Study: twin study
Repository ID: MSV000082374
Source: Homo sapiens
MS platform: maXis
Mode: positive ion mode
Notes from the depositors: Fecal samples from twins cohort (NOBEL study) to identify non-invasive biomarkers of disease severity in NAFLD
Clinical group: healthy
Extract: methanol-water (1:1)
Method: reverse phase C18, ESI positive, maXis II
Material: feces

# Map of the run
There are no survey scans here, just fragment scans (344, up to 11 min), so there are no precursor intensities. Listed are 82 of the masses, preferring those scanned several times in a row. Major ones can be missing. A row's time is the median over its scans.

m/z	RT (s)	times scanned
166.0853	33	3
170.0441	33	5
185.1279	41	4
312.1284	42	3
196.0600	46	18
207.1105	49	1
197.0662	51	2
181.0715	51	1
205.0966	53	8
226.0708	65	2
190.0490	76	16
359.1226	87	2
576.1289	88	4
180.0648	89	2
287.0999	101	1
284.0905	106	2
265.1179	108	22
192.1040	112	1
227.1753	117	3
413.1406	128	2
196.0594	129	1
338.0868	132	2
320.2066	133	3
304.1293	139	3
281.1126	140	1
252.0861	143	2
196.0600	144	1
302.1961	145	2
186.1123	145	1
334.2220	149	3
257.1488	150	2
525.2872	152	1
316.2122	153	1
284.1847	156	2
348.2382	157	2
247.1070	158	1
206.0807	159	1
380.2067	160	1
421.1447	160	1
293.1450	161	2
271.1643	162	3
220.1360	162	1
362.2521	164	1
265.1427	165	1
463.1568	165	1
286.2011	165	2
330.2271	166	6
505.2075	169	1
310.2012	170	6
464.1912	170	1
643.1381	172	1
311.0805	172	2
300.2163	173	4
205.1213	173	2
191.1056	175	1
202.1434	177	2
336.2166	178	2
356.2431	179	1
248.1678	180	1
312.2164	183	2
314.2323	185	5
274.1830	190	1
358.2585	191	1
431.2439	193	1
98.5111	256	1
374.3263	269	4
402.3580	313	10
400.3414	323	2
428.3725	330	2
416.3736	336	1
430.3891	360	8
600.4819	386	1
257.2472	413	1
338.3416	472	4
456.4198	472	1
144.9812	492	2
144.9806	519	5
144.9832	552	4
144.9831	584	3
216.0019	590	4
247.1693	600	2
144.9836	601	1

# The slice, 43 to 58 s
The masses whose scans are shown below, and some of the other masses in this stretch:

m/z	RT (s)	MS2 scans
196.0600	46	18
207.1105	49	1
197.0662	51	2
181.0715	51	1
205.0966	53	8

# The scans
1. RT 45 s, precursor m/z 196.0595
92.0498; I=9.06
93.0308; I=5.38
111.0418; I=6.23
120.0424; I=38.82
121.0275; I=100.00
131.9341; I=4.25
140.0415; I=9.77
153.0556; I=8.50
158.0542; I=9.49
Ion formula C9H10NO4+; adduct and structure open. A better scan would help confirm this. Estimated probability 0.96.
Peak assignments: m/z 121.0275 C7H5O2+ loss of C2H5NO2; m/z 92.0498 C6H6N+

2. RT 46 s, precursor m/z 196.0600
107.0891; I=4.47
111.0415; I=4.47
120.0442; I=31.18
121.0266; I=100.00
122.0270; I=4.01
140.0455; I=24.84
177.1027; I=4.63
Ion formula C9H10NO4+; adduct and structure open. A better scan would help confirm this. Much of the strong signal is not assigned to this ion.

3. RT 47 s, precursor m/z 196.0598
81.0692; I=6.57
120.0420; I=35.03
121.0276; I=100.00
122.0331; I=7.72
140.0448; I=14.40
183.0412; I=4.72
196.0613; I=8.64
Ion formula C9H10NO4+; adduct and structure open. A better scan would help confirm this. Estimated probability 0.98.
Peak assignments: m/z 196.0613 C9H10NO4+ (precursor); m/z 121.0276 C7H5O2+ loss of C2H5NO2; m/z 81.0692 C6H9+

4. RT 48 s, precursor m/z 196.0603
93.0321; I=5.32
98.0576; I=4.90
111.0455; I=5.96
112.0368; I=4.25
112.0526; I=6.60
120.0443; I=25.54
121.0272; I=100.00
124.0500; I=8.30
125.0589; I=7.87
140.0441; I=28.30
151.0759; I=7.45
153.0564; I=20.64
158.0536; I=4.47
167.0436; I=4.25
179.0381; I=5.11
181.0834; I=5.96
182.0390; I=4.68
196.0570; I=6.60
Likely formula C9H9NO4 ([M+H]+, ion C9H10NO4+). Estimated probability 0.93. Likely class: Benzene and substituted derivatives. A better scan would help confirm this.
Candidates for C9H9NO4 [M+H]+, with the chance of each: 8% Salicyluric acid, O=C(O)CNC(=O)c1ccccc1O; 4% 4-Hydroxyhippuric acid, O=C(O)CNC(=O)c1ccc(O)cc1; 4% m-Hydroxyhippuric acid, O=C(O)CNC(=O)c1cccc(O)c1; 84% other
Peak assignments: m/z 125.0589 C7H9O2+ loss of C2HNO2; m/z 121.0272 C7H5O2+ loss of C2H5NO2; m/z 120.0443 C7H6NO+ loss of C2H4O3; m/z 93.0321 C6H5O+

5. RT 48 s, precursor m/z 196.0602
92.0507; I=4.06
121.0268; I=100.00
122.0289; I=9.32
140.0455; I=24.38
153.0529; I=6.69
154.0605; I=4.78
Ion formula C9H10NO4+; adduct and structure open. A better scan would help confirm this. Much of the strong signal is not assigned to this ion.

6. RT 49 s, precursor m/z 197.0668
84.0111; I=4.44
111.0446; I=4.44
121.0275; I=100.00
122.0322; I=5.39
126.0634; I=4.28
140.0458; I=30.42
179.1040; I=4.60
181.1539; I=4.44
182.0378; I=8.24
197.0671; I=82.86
Likely formula C7H8N4O3 ([M+H]+, ion C7H9N4O3+).

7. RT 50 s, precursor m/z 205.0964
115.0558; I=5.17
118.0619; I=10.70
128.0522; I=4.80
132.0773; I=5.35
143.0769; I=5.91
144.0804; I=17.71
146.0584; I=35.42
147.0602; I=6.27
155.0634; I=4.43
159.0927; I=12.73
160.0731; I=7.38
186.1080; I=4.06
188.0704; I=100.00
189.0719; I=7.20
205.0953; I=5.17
Likely Tryptophan, NC(Cc1c[nH]c2ccccc12)C(=O)O (C11H12N2O2, [M+H]+). Estimated probability 0.81. Likely class: Indoles and derivatives. A better scan would help confirm this.
Candidates for C11H12N2O2 [M+H]+, with the chance of each: 81% Tryptophan, NC(Cc1c[nH]c2ccccc12)C(=O)O; 19% other
Peak assignments: m/z 205.0953 C11H13N2O2+ (precursor); m/z 188.0704 C11H10NO2+ loss of NH3; m/z 144.0804 C10H10N+ loss of CH3NO2

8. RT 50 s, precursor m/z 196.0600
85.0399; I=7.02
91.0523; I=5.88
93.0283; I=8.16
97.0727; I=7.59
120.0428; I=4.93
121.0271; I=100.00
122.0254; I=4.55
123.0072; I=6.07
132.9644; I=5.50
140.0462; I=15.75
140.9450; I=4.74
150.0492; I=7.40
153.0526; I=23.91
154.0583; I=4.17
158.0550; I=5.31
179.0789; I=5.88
Ion formula C9H10NO4+; adduct and structure open. Estimated probability 0.98. Likely class: Benzene and substituted derivatives. A better scan would help confirm this.
Peak assignments: m/z 140.0462 C7H8O3+•; m/z 121.0271 C7H5O2+ loss of C2H5NO2

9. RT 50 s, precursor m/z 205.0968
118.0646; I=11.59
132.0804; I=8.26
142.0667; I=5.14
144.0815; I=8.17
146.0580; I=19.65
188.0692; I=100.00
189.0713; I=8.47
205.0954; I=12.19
Likely Tryptophan, NC(Cc1c[nH]c2ccccc12)C(=O)O (C11H12N2O2, [M+H]+). Estimated probability 0.87. Likely class: Indoles and derivatives. A better scan would help confirm this.
Candidates for C11H12N2O2 [M+H]+, with the chance of each: 87% Tryptophan, NC(Cc1c[nH]c2ccccc12)C(=O)O; 13% other
Peak assignments: m/z 205.0954 C11H13N2O2+ (precursor); m/z 188.0692 C11H10NO2+ loss of NH3; m/z 132.0804 C9H10N+ loss of C2H3NO2; m/z 118.0646 C8H8N+ loss of C3H5NO2

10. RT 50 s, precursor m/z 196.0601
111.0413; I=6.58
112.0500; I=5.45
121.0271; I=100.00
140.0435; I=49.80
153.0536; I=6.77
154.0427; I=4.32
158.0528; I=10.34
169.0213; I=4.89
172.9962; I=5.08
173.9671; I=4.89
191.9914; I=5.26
Ion formula C9H10NO4+; adduct and structure open. Estimated probability 0.98. Likely class: Benzene and substituted derivatives. A better scan would help confirm this.
Peak assignments: m/z 153.0536 C8H9O3+ loss of HNCO; m/z 121.0271 C7H5O2+ loss of C2H5NO2

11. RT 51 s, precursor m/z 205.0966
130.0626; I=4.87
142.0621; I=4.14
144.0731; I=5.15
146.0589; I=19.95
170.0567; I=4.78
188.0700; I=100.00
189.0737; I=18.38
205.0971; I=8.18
Likely Tryptophan, NC(Cc1c[nH]c2ccccc12)C(=O)O (C11H12N2O2, [M+H]+). Estimated probability 0.87. Likely class: Indoles and derivatives. A better scan would help confirm this.
Candidates for C11H12N2O2 [M+H]+, with the chance of each: 87% Tryptophan, NC(Cc1c[nH]c2ccccc12)C(=O)O; 13% other
Peak assignments: m/z 205.0971 C11H13N2O2+ (precursor); m/z 188.0700 C11H10NO2+ loss of NH3; m/z 146.0589 C9H8NO+ loss of C2H5NO

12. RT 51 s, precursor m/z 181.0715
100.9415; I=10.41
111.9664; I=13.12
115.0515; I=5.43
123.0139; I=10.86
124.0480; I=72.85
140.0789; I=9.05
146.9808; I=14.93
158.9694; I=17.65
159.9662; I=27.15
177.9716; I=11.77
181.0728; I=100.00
Ion formula C7H9N4O2+; adduct and structure open. A better scan would help confirm this. Much of the strong signal is not assigned to this ion.

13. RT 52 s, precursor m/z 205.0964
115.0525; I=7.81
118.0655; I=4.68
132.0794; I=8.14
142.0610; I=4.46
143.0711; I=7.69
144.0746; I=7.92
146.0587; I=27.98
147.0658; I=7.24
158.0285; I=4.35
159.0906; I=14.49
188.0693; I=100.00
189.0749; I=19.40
Likely Tryptophan, NC(Cc1c[nH]c2ccccc12)C(=O)O (C11H12N2O2, [M+H]+). Estimated probability 0.87. Likely class: Indoles and derivatives. A better scan would help confirm this.
Candidates for C11H12N2O2 [M+H]+, with the chance of each: 87% Tryptophan, NC(Cc1c[nH]c2ccccc12)C(=O)O; 13% other
Peak assignments: m/z 188.0693 C11H10NO2+ loss of NH3; m/z 159.0906 C10H11N2+ tryptophan immonium; m/z 146.0587 C9H8NO+ loss of C2H5NO; m/z 132.0794 C9H10N+ loss of C2H3NO2; m/z 118.0655 C8H8N+ loss of C3H5NO2

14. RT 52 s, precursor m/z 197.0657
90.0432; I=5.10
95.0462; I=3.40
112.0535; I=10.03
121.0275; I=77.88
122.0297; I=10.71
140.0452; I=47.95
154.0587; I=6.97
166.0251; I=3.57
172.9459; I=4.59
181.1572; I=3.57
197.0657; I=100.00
Ion formula probably C7H9N4O3+. A better scan would help confirm this.

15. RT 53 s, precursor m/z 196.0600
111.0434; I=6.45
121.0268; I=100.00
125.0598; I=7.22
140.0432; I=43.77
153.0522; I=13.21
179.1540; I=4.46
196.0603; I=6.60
Ion formula C9H10NO4+; adduct and structure open. A better scan would help confirm this. Much of the strong signal is not assigned to this ion.

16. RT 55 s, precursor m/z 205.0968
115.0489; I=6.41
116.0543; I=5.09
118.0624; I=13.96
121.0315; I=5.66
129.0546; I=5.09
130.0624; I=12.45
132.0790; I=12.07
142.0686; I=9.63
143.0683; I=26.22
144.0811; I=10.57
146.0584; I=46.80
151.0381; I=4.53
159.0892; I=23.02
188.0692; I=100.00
Ion formula C11H13N2O2+; adduct and structure open. A better scan would help confirm this.

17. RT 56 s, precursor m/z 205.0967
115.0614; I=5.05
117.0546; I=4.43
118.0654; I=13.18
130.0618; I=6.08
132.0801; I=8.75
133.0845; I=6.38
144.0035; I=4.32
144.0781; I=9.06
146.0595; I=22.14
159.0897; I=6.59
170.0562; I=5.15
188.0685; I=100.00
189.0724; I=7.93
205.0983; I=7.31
Ion formula C11H13N2O2+; adduct and structure open. A better scan would help confirm this.

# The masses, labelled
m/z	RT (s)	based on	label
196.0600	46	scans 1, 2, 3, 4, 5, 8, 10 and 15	probably C9H9NO4 [M+H]+
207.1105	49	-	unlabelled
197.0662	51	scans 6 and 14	probably C7H8N4O3 [M+H]+
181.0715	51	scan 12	probably C7H9N4O2+ (the spectrum may be mixed)
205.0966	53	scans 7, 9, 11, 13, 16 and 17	likely Tryptophan, C11H12N2O2 [M+H]+